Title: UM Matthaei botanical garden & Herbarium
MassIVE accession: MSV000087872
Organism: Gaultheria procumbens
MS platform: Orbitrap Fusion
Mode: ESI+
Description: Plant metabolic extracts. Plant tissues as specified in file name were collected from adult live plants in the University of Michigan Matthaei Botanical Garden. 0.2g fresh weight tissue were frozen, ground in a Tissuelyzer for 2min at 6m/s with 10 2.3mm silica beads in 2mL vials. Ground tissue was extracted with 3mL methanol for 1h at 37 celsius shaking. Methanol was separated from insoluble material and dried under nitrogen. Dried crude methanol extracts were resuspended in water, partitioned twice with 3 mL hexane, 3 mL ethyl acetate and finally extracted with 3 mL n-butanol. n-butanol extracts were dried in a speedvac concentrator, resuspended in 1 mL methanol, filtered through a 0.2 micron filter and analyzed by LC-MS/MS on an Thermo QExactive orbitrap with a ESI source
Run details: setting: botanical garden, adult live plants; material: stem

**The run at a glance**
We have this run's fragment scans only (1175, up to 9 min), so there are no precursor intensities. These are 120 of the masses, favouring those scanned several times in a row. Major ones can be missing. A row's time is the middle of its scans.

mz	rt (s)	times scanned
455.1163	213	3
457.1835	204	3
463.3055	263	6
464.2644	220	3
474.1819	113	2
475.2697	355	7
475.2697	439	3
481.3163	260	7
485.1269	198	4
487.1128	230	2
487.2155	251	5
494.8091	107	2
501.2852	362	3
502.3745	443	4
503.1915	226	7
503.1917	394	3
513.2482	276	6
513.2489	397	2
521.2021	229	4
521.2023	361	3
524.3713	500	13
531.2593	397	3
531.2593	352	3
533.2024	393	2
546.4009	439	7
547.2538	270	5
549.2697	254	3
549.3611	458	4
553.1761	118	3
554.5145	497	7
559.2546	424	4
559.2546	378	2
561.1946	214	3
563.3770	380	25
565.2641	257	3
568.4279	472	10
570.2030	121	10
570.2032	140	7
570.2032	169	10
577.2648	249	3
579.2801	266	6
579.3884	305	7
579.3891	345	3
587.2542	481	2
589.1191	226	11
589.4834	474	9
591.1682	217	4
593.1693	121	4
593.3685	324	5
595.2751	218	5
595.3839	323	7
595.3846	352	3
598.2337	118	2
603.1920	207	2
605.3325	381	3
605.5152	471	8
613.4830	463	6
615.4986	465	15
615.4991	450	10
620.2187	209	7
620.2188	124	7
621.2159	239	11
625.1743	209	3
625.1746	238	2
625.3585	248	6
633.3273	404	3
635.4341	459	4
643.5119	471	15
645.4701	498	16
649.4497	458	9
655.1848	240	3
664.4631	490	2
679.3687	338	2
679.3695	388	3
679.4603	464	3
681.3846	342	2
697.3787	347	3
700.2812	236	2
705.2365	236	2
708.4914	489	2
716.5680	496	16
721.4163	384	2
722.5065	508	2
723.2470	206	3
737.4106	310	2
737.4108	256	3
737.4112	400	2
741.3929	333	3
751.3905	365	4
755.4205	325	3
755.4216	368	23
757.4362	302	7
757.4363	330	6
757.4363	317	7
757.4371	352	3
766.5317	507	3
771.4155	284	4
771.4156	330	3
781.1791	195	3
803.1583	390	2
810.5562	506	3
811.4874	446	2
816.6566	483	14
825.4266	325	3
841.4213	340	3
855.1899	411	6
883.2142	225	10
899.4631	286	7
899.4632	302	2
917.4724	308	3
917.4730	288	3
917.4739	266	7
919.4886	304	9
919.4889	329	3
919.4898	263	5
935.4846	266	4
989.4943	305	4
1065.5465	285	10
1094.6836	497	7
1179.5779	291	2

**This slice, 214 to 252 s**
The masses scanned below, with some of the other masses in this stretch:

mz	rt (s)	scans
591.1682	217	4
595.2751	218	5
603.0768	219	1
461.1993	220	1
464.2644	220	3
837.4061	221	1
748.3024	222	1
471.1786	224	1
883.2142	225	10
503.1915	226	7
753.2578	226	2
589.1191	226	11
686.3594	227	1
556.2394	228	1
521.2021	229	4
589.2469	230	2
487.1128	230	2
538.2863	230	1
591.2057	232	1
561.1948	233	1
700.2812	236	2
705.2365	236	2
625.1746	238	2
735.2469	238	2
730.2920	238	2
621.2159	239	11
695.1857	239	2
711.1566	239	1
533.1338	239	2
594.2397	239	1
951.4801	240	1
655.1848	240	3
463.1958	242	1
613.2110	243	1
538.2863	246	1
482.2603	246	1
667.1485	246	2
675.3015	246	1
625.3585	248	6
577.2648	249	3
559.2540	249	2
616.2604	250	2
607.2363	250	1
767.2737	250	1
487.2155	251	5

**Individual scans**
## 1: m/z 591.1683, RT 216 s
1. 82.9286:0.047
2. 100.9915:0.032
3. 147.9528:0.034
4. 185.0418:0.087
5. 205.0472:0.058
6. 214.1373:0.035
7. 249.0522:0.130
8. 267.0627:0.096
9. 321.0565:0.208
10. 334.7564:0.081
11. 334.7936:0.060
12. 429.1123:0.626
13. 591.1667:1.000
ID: Best ion formula, uncertain: C26H32NaO14+. A better scan would help confirm this.

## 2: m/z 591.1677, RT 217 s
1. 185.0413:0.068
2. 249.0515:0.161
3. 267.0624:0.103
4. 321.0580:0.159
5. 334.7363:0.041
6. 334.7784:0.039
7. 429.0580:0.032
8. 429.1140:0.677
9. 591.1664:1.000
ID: [M+Na]+ of C26H32O14; a weak lead is O=C(OCc1ccccc1)c1c(OC2OC(CO)C(O)C(O)C2O)cccc1OC1OC(CO)C(O)C(O)C1O or something close to it. Class: Organooxygen compounds.
Annotated peaks: 185.0413 = C6H10NaO5+; 249.0515 = C14H10NaO3+; 267.0624 = C14H12NaO4+; 321.0580 = C13H14NaO8+; 429.1140 = C20H22NaO9+; 591.1664 = precursor
Possible structures for C26H32O14 [M+Na]+ (probability): 0.12 O=C(OCc1ccccc1)c1c(OC2OC(CO)C(O)C(O)C2O)cccc1OC1OC(CO)C(O)C(O)C1O; 0.11 O=C(OCc1ccccc1)c1cccc(OC2OC(CO)C(O)C(O)C2O)c1OC1OC(CO)C(O)C(O)C1O; 0.77 something else

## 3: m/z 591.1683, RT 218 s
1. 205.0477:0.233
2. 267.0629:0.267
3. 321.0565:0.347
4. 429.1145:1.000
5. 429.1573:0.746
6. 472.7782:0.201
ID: Best ion formula, uncertain: C26H32NaO14+.
Annotated peaks: 205.0477 = C9H10NaO4+; 267.0629 = C14H12NaO4+; 429.1145 = C20H22NaO9+
Possible structures for C26H32O14 [M+Na]+ (probability): 0.13 Mulberroside A, OCC1OC(Oc2cc(O)cc(C=Cc3ccc(OC4OC(CO)C(O)C(O)C4O)cc3O)c2)C(O)C(O)C1O; 0.05 OCC1OC(Oc2cc(O)cc(C=Cc3ccc(O)cc3)c2OC2OC(CO)C(O)C(O)C2O)C(O)C(O)C1O; 0.82 something else

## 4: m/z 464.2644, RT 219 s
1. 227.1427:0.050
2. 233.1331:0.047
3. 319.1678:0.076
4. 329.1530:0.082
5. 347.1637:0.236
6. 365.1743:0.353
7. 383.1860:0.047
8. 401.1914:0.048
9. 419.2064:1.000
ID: Precursor loses C2H7N to 419.2064. Tentative formulas, best first: C25H38NO7+, score 0.70. Under C25H38NO7+: assigned ions: 419.2064 C23H31O7+, 383.1860 C23H27O5+, 365.1743 C23H25O4+, 347.1637 C23H23O3+, 319.1678 C22H23O2+, 233.1331 C18H17+, 227.1427 C16H19O+. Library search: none.

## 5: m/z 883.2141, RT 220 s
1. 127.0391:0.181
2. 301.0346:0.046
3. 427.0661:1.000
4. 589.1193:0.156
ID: Best ion formula, uncertain: C38H43O24+. Class: Flavonoids.
Annotated peaks: 127.0391 = C6H7O3+; 301.0346 = C15H9O7+; 427.0661 = C21H15O10+; 589.1193 = C27H25O15+

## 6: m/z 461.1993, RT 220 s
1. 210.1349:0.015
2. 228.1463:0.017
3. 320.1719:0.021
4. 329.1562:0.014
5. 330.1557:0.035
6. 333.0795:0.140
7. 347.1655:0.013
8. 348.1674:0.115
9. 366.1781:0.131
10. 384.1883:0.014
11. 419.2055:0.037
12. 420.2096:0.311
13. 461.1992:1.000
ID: Best ion formula, uncertain: C19H34NaO11+. A better scan would help confirm this.

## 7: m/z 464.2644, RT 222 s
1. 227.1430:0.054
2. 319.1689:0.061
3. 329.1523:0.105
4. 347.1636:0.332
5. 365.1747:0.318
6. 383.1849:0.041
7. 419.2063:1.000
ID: Precursor loses C2H7N to 419.2063. Tentative formulas, best first: C25H38NO7+, score 0.83. Under C25H38NO7+: fragments: 419.2063 C23H31O7+, 383.1849 C23H27O5+, 365.1747 C23H25O4+, 347.1636 C23H23O3+, 319.1689 C22H23O2+, 227.1430 C16H19O+. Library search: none.

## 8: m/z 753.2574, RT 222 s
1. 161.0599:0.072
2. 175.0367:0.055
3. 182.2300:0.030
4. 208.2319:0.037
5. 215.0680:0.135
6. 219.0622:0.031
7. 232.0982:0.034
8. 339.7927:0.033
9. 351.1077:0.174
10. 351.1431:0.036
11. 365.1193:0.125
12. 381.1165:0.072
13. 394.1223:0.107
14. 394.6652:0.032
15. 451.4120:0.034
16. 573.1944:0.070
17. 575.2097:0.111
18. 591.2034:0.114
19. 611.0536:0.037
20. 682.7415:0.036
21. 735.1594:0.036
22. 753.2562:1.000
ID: Best ion formula, uncertain: C33H46NaO18+. A better scan would help confirm this.
Annotated peaks: 161.0599 = C10H9O2+; 175.0367 = C8H8NaO3+; 215.0680 = C11H12NaO3+; 219.0622 = C10H12NaO4+; 351.1077 = C17H19O8+; 365.1193 = C16H22NaO8+; 394.1223 = C17H23NaO9+•; 573.1944 = C27H34NaO12+; 591.2034 = C27H36NaO13+; 753.2562 = precursor

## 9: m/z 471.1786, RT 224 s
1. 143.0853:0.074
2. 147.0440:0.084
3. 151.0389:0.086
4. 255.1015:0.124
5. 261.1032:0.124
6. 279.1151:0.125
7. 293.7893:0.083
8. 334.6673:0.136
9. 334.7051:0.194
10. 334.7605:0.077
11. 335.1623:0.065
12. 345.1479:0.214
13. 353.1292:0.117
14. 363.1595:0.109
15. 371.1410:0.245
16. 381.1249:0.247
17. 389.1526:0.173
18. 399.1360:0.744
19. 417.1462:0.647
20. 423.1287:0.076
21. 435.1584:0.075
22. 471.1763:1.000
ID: Precursor loses 2 H2O to 435.1584, 3 H2O to 417.1462. Low-mass fragments fit 143.0853 C11H11+. Tentative formulas, best first: C22H32O9P+, score 0.37. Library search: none.

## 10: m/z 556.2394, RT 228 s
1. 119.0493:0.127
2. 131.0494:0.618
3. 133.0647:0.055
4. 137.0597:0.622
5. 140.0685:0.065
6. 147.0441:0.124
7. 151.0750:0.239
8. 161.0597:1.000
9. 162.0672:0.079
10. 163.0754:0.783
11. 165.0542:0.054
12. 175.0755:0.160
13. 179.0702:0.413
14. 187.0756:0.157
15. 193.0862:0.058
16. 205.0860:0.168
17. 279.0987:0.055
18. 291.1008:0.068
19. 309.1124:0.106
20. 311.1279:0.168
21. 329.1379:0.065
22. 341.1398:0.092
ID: [M+NH4]+ of C26H34O12; a weak lead is COc1cc(C(OC2OC(CO)C(O)C(O)C2O)C(CO)Oc2ccc(C=CCO)cc2OC)ccc1O or something close to it.
Annotated peaks: 119.0493 = C8H7O+; 131.0494 = C9H7O+; 133.0647 = C9H9O+; 137.0597 = C8H9O2+; 147.0441 = C9H7O2+; 151.0750 = C9H11O2+; 161.0597 = C10H9O2+; 163.0754 = C10H11O2+; 165.0542 = C9H9O3+; 175.0755 = C11H11O2+; 179.0702 = C10H11O3+; 187.0756 = C12H11O2+; 193.0862 = C11H13O3+; 205.0860 = C12H13O3+; 291.1008 = C19H15O3+; 329.1379 = C19H21O5+

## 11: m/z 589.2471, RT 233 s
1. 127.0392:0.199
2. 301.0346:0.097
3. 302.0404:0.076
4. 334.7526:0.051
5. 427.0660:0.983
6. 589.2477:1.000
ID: Best ion formula, uncertain: C25H42NaO14+. This ion alone may not settle the call.

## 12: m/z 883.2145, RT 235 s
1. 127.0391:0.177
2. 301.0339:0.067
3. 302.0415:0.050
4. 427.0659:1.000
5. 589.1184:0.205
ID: Best ion formula, uncertain: C38H43O24+.
Annotated peaks: 127.0391 = C6H7O3+; 301.0339 = C15H9O7+; 427.0659 = C21H15O10+; 589.1184 = C27H25O15+

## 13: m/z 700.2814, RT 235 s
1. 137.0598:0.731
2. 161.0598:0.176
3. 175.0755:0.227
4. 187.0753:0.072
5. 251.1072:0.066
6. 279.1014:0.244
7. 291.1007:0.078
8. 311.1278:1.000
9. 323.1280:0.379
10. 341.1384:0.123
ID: [M+NH4]+ of C32H42O16; a weak lead is COc1cc(C2Oc3c(OC)cc(C=CCOC4OC(CO)C(O)C(O)C4O)cc3C2CO)ccc1OC1OC(CO)C(O)C(O)C1O or something close to it.
Annotated peaks: 137.0598 = C8H9O2+; 161.0598 = C10H9O2+; 175.0755 = C11H11O2+; 187.0753 = C12H11O2+; 251.1072 = C17H15O2+; 279.1014 = C18H15O3+; 291.1007 = C19H15O3+; 311.1278 = C19H19O4+; 323.1280 = C20H19O4+; 341.1384 = C20H21O5+

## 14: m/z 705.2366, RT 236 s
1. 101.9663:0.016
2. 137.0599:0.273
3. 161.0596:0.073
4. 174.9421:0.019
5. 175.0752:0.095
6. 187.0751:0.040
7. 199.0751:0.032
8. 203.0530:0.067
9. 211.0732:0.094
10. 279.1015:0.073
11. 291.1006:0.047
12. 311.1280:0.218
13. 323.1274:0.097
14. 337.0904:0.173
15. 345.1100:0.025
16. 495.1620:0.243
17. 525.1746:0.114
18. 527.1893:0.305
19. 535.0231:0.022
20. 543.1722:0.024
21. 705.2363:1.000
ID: Appears at about the same time as scan 13, and the two masses fit one molecule, C32H42O16, as [M+NH4]+ there and [M+Na]+ here. [M+Na]+ of C32H42O16; a weak lead is COc1cc(C2Oc3c(OC)cc(C=CCOC4OC(CO)C(O)C(O)C4O)cc3C2CO)ccc1OC1OC(CO)C(O)C(O)C1O or something close to it.
Annotated peaks: 137.0599 = C8H9O2+; 161.0596 = C10H9O2+; 175.0752 = C11H11O2+; 187.0751 = C12H11O2+; 199.0751 = C13H11O2+; 203.0530 = C6H12NaO6+; 211.0732 = C12H12NaO2+; 279.1015 = C18H15O3+; 311.1280 = C19H19O4+; 323.1274 = C20H19O4+; 345.1100 = C20H18NaO4+; 495.1620 = C25H28NaO9+; 525.1746 = C26H30NaO10+; 543.1722 = C24H31O14+; 705.2363 = precursor
Possible structures for C32H42O16 [M+Na]+ (probability): 0.18 COc1cc(C2Oc3c(OC)cc(C=CCOC4OC(CO)C(O)C(O)C4O)cc3C2CO)ccc1OC1OC(CO)C(O)C(O)C1O; 0.05 COc1ccc(C2Oc3c(OC)cc(C=CCOC4OC(CO)C(O)C(O)C4O)cc3C2CO)cc1OC1OC(CO)C(O)C(O)C1O; 0.03 COc1cc(C2Oc3c(OC)cc(C=CCOC4OC(CO)C(O)C(O)C4O)cc3C2COC2OC(CO)C(O)C(O)C2O)ccc1O (in silico); 0.74 something else

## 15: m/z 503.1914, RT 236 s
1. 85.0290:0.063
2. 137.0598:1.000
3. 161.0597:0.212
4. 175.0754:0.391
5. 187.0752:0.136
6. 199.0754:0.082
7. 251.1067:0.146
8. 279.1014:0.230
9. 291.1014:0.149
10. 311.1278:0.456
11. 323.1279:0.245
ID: Elutes with scan 10, and together they fit one molecule, C26H34O12, as [M+NH4]+ there and [M+H-2H2O]+ here. So this ion is probably C26H31O10+.
Annotated peaks: 85.0290 = C4H5O2+; 137.0598 = C8H9O2+; 161.0597 = C10H9O2+; 175.0754 = C11H11O2+; 187.0752 = C12H11O2+; 199.0754 = C13H11O2+; 251.1067 = C17H15O2+; 279.1014 = C18H15O3+; 291.1014 = C19H15O3+; 311.1278 = C19H19O4+; 323.1279 = C20H19O4+

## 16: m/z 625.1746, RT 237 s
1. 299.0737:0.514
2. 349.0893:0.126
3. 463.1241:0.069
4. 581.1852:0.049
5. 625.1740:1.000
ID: C26H34NaO16+; most likely C26H34O16 as [M+Na]+. No structure assigned.
Annotated peaks: 299.0737 = C11H16NaO8+; 349.0893 = C15H18NaO8+; 463.1241 = C22H23O11+; 581.1852 = C25H34NaO14+ loss of CO2; 625.1740 = precursor

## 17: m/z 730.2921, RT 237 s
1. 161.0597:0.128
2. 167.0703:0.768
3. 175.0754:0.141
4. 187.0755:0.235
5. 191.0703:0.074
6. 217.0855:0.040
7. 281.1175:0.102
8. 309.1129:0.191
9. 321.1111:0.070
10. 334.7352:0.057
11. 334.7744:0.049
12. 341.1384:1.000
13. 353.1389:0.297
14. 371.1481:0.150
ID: [M+NH4]+ of C33H44O17; a weak lead is COc1cc(C2Oc3c(OC)cc(C=CCOC4OC(CO)C(O)C(O)C4O)cc3C2CO)cc(OC)c1OC1OC(CO)C(O)C(O)C1O or something close to it. Class: 2-arylbenzofuran flavonoids.
Annotated peaks: 161.0597 = C10H9O2+; 167.0703 = C9H11O3+; 175.0754 = C11H11O2+; 187.0755 = C12H11O2+; 191.0703 = C11H11O3+; 217.0855 = C13H13O3+; 281.1175 = C18H17O3+; 309.1129 = C19H17O4+; 321.1111 = C20H17O4+; 341.1384 = C20H21O5+; 353.1389 = C21H21O5+; 371.1481 = C21H23O6+
Possible structures for C33H44O17 [M+NH4]+ (probability): 0.24 COc1cc(C2Oc3c(OC)cc(C=CCOC4OC(CO)C(O)C(O)C4O)cc3C2CO)cc(OC)c1OC1OC(CO)C(O)C(O)C1O; 0.76 something else

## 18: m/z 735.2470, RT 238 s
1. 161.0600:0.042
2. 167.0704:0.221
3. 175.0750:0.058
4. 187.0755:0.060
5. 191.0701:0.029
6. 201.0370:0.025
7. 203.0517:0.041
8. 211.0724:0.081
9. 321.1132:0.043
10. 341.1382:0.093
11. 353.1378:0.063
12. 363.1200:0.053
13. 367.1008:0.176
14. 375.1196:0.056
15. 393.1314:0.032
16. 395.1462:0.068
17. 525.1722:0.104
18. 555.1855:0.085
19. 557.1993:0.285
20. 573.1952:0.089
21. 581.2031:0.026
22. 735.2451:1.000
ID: Elutes with scan 17, and the two masses fit one molecule, C33H44O17, as [M+NH4]+ there and [M+Na]+ here. That would make the ion C33H44NaO17+.
Annotated peaks: 161.0600 = C10H9O2+; 167.0704 = C9H11O3+; 175.0750 = C11H11O2+; 187.0755 = C12H11O2+; 191.0701 = C11H11O3+; 201.0370 = C6H10NaO6+; 203.0517 = C6H12NaO6+; 211.0724 = C12H12NaO2+; 321.1132 = C20H17O4+; 341.1382 = C20H21O5+; 363.1200 = C20H20NaO5+; 375.1196 = C21H20NaO5+; 395.1462 = C21H24NaO6+; 525.1722 = C26H30NaO10+; 555.1855 = C27H32NaO11+; 573.1952 = C27H34NaO12+; 735.2451 = precursor
Possible structures for C33H44O17 [M+Na]+ (probability): 0.13 COc1cc(C2Oc3c(OC)cc(C=CCOC4OC(CO)C(O)C(O)C4O)cc3C2CO)cc(OC)c1OC1OC(CO)C(O)C(O)C1O; 0.06 COc1cc(C2Oc3c(OC)cc(C=CCOC4OC(CO)C(O)C(O)C4O)cc3C2COC2OC(CO)C(O)C(O)C2O)cc(OC)c1O (in silico); 0.81 something else

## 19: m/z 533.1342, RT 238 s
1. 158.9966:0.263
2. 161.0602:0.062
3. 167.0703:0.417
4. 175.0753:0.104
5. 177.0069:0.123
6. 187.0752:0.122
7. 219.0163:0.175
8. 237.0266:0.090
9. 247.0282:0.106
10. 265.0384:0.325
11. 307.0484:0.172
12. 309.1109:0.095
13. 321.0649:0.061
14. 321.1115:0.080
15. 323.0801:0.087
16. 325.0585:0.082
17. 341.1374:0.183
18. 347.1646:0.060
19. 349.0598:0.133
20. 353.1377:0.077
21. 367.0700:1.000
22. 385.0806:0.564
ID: Tentative formulas, best first: C23H25N4O9S+, score 0.08. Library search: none.

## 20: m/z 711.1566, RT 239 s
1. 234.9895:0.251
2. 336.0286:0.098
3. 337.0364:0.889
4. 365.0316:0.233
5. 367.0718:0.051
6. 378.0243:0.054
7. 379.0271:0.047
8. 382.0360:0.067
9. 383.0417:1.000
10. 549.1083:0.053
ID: Best ion formula, uncertain: C34H31O17+. A better scan would help confirm this.

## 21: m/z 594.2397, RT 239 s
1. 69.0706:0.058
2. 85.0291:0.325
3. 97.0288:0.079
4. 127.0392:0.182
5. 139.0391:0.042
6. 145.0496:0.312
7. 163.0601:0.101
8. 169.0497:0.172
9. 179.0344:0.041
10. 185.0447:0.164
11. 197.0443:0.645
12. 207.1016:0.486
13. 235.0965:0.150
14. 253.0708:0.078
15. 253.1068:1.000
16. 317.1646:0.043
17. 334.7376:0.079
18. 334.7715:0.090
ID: C25H40NO15+; most likely C25H36O15 as [M+NH4]+. No structure assigned.
Annotated peaks: 69.0706 = C5H9+; 85.0291 = C4H5O2+; 97.0288 = C5H5O2+; 127.0392 = C6H7O3+; 139.0391 = C7H7O3+; 145.0496 = C6H9O4+; 163.0601 = C6H11O5+; 169.0497 = C8H9O4+; 179.0344 = C9H7O4+; 185.0447 = C8H9O5+; 197.0443 = C9H9O5+; 207.1016 = C12H15O3+; 235.0965 = C13H15O4+; 253.0708 = C12H13O6+; 253.1068 = C13H17O5+

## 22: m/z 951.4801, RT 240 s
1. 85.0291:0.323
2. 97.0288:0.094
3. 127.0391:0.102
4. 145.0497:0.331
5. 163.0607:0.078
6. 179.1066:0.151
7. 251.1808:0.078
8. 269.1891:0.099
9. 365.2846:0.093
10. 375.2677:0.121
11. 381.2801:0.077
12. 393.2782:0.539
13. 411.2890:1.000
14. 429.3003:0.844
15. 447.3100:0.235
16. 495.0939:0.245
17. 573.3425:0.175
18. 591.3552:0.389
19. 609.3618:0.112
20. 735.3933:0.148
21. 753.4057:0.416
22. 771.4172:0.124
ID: C45H75O21+; most likely C45H74O21 as [M+H]+. No structure assigned. Class: Steroids and steroid derivatives.
Annotated peaks: 85.0291 = C4H5O2+; 97.0288 = C5H5O2+; 127.0391 = C6H7O3+; 145.0497 = C6H9O4+; 163.0607 = C6H11O5+; 179.1066 = C11H15O2+; 251.1808 = C19H23+; 269.1891 = C19H25O+; 365.2846 = C26H37O+; 375.2677 = C27H35O+; 381.2801 = C26H37O2+; 393.2782 = C27H37O2+; 411.2890 = C27H39O3+; 429.3003 = C27H41O4+; 447.3100 = C27H43O5+; 495.0939 = C25H19O11+; 573.3425 = C33H49O8+; 591.3552 = C33H51O9+; 609.3618 = C33H53O10+; 753.4057 = C39H61O14+; 771.4172 = C39H63O15+
Possible structures for C45H74O21 [M+H]+ (probability): 0.05 CC(CCC1(O)OC2CC3C4CCC5CC(OC6OC(CO)C(OC7OC(CO)C(O)C(O)C7O)C(O)C6O)C(O)CC5(C)C4CC(=O)C3(C)C2C1C)COC1OC(CO)C(O)C(O)C1O; 0.04 C=C(CCC1(O)OC2CC3C4CCC5CC(OC6OC(CO)C(O)C(O)C6OC6OC(CO)C(O)C(O)C6O)CC(O)C5(C)C4CC(O)C3(C)C2C1C)COC1OC(CO)C(O)C(O)C1O (in silico); 0.03 C=C(CCC1(O)OC2CC3C4CCC5(O)CC(OC6OC(CO)C(OC7OC(CO)C(O)C(O)C7O)C(O)C6O)CC(O)C5(C)C4CCC3(C)C2C1C)COC1OC(CO)C(O)C(O)C1O (in silico); 0.88 something else

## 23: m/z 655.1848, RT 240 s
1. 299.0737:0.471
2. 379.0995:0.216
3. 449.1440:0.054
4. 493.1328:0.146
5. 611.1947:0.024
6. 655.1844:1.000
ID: C27H36NaO17+; most likely C27H36O17 as [M+Na]+. No structure assigned.
Annotated peaks: 299.0737 = C11H16NaO8+; 379.0995 = C16H20NaO9+; 493.1328 = C21H26NaO12+; 611.1947 = C26H36NaO15+ loss of CO2; 655.1844 = precursor

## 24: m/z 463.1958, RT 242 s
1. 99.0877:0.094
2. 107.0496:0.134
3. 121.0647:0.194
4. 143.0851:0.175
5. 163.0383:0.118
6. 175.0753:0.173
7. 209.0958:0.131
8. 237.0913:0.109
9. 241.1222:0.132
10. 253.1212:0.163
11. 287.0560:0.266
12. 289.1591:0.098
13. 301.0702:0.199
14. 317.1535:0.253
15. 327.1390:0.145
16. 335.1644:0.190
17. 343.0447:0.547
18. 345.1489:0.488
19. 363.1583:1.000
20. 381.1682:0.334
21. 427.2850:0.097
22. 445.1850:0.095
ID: Low-mass fragments fit 143.0851 C11H11+, 107.0496 C7H7O+. Formula: undetermined. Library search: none.

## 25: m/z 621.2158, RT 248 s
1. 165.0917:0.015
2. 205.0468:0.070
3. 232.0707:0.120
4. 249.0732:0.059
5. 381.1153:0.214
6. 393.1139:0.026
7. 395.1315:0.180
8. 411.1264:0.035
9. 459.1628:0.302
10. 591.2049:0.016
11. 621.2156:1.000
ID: C28H38NaO14+; most likely C28H38O14 as [M+Na]+. No structure assigned.
Annotated peaks: 165.0917 = C10H13O2+; 205.0468 = C9H10NaO4+; 232.0707 = C11H13NaO4+•; 249.0732 = C11H14NaO5+; 381.1153 = C16H22NaO9+; 393.1139 = C17H22NaO9+; 395.1315 = C17H24NaO9+; 411.1264 = C17H24NaO10+; 459.1628 = C22H28NaO9+; 591.2049 = C27H36NaO13+ loss of CH2O; 621.2156 = precursor
Possible structures for C28H38O14 [M+Na]+ (probability): 0.44 COc1cc(C=CCO)cc(OC)c1OC(CO)C(O)c1cc(OC)c(OC2OC(CO)C(O)C(O)C2O)c(OC)c1; 0.04 COc1cc(C(O)C(COC2OC(CO)C(O)C(O)C2O)Oc2c(OC)cc(CC=CO)cc2OC)cc(OC)c1O; 0.04 COc1cc(OC(CO)C(O)c2cc(OC)c(OC3OC(CO)C(O)C(O)C3O)c(OC)c2)c(OC)cc1C=CCO; 0.48 something else

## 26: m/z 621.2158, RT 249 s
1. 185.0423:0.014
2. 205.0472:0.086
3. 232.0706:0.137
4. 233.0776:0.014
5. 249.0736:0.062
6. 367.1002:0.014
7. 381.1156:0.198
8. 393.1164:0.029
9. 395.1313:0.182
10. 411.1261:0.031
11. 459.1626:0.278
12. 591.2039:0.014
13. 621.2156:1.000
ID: C28H38NaO14+; most likely C28H38O14 as [M+Na]+. No structure assigned. Class: Lignan glycosides.
Annotated peaks: 185.0423 = C6H10NaO5+; 205.0472 = C9H10NaO4+; 232.0706 = C11H13NaO4+•; 233.0776 = C11H14NaO4+; 249.0736 = C11H14NaO5+; 367.1002 = C15H20NaO9+; 381.1156 = C16H22NaO9+; 395.1313 = C17H24NaO9+; 411.1261 = C17H24NaO10+; 459.1626 = C22H28NaO9+; 591.2039 = C27H36NaO13+ loss of CH2O; 621.2156 = precursor
Possible structures for C28H38O14 [M+Na]+ (probability): 0.44 COc1cc(C=CCO)cc(OC)c1OC(CO)C(O)c1cc(OC)c(OC2OC(CO)C(O)C(O)C2O)c(OC)c1; 0.04 COc1cc(C(O)C(COC2OC(CO)C(O)C(O)C2O)Oc2c(OC)cc(CC=CO)cc2OC)cc(OC)c1O; 0.04 COc1cc(OC(CO)C(O)c2cc(OC)c(OC3OC(CO)C(O)C(O)C3O)c(OC)c2)c(OC)cc1C=CCO; 0.48 something else

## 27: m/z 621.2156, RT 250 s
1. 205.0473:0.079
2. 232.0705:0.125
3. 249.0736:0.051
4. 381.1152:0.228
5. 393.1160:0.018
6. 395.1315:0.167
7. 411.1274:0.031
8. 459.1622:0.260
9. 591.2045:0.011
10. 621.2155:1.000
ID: C28H38NaO14+; most likely C28H38O14 as [M+Na]+. No structure assigned. Class: Lignan glycosides.
Annotated peaks: 205.0473 = C9H10NaO4+; 232.0705 = C11H13NaO4+•; 249.0736 = C11H14NaO5+; 381.1152 = C16H22NaO9+; 393.1160 = C17H22NaO9+; 395.1315 = C17H24NaO9+; 459.1622 = C22H28NaO9+; 591.2045 = C27H36NaO13+ loss of CH2O; 621.2155 = precursor
Possible structures for C28H38O14 [M+Na]+ (probability): 0.44 COc1cc(C=CCO)cc(OC)c1OC(CO)C(O)c1cc(OC)c(OC2OC(CO)C(O)C(O)C2O)c(OC)c1; 0.04 COc1cc(C(O)C(COC2OC(CO)C(O)C(O)C2O)Oc2c(OC)cc(CC=CO)cc2OC)cc(OC)c1O; 0.04 COc1cc(OC(CO)C(O)c2cc(OC)c(OC3OC(CO)C(O)C(O)C3O)c(OC)c2)c(OC)cc1C=CCO; 0.48 something else

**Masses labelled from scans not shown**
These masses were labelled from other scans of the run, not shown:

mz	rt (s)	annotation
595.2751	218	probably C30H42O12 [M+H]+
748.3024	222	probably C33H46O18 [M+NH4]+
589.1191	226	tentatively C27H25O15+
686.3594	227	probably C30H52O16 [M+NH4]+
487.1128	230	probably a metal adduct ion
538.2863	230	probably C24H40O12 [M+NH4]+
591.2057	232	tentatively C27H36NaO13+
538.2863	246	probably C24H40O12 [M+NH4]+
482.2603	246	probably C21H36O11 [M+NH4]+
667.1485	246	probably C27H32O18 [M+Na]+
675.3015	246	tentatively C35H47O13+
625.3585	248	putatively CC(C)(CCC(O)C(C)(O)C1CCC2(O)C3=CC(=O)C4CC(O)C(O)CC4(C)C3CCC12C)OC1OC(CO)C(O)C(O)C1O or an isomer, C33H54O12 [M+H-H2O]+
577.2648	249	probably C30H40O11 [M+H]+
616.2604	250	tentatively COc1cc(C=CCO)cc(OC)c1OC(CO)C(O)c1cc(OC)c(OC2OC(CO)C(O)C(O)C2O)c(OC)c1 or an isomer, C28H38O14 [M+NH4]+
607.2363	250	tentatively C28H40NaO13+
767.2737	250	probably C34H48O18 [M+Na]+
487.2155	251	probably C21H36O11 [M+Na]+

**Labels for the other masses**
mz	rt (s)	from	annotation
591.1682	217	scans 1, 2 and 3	tentatively O=C(OCc1ccccc1)c1c(OC2OC(CO)C(O)C(O)C2O)cccc1OC1OC(CO)C(O)C(O)C1O or an isomer, C26H32O14 [M+Na]+
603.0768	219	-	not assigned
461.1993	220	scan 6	tentatively C19H34NaO11+
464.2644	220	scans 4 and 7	not assigned
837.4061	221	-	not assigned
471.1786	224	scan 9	not assigned
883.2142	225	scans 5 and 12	tentatively C38H43O24+
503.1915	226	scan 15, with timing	probably [M+H-2H2O]+ of the molecule that gives 556.2394 (C26H34O12)
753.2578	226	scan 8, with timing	probably [M+Na]+ of the molecule that gives 748.3024 (C33H46O18)
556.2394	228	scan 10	tentatively COc1cc(C(OC2OC(CO)C(O)C(O)C2O)C(CO)Oc2ccc(C=CCO)cc2OC)ccc1O or an isomer, C26H34O12 [M+NH4]+
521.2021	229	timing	probably [M+H-H2O]+ of the molecule that gives 556.2394 (C26H34O12)
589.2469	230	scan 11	tentatively C25H42NaO14+
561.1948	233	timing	probably [M+Na]+ of the molecule that gives 556.2394 (C26H34O12)
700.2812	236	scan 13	tentatively COc1cc(C2Oc3c(OC)cc(C=CCOC4OC(CO)C(O)C(O)C4O)cc3C2CO)ccc1OC1OC(CO)C(O)C(O)C1O or an isomer, C32H42O16 [M+NH4]+
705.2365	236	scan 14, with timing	probably [M+Na]+ of the molecule that gives 700.2812 (C32H42O16)
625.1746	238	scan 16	probably C26H34O16 [M+Na]+
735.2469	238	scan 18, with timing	probably [M+Na]+ of the molecule that gives 730.2920 (C33H44O17)
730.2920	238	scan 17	tentatively COc1cc(C2Oc3c(OC)cc(C=CCOC4OC(CO)C(O)C(O)C4O)cc3C2CO)cc(OC)c1OC1OC(CO)C(O)C(O)C1O or an isomer, C33H44O17 [M+NH4]+
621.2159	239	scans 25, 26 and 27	probably C28H38O14 [M+Na]+
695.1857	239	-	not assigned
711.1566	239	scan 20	tentatively C34H31O17+
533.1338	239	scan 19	not assigned
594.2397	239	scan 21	probably C25H36O15 [M+NH4]+
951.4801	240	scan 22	probably C45H74O21 [M+H]+
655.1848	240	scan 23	probably C27H36O17 [M+Na]+
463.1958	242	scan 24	not assigned
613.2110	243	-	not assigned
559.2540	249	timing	probably [M+H-H2O]+ of the molecule that gives 577.2648 (C30H40O11)

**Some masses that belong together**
- At 222 s, 2 masses probably come from one molecule, C33H46O18: 748.3024 [M+NH4]+ and 753.2578 [M+Na]+.
- At 228 s, 4 masses probably come from one molecule, tentatively COc1cc(C(OC2OC(CO)C(O)C(O)C2O)C(CO)Oc2ccc(C=CCO)cc2OC)ccc1O or an isomer (C26H34O12): 556.2394 [M+NH4]+, 561.1948 [M+Na]+, 521.2021 [M+H-H2O]+ and 503.1915 [M+H-2H2O]+.
- At 236 s, 2 masses probably come from one molecule, tentatively COc1cc(C2Oc3c(OC)cc(C=CCOC4OC(CO)C(O)C(O)C4O)cc3C2CO)ccc1OC1OC(CO)C(O)C(O)C1O or an isomer (C32H42O16): 700.2812 [M+NH4]+ and 705.2365 [M+Na]+.
- At 238 s, 2 masses probably come from one molecule, tentatively COc1cc(C2Oc3c(OC)cc(C=CCOC4OC(CO)C(O)C(O)C4O)cc3C2CO)cc(OC)c1OC1OC(CO)C(O)C(O)C1O or an isomer (C33H44O17): 730.2920 [M+NH4]+ and 735.2469 [M+Na]+.
- At 249 s, 2 masses probably come from one molecule, C30H40O11: 577.2648 [M+H]+ and 559.2540 [M+H-H2O]+.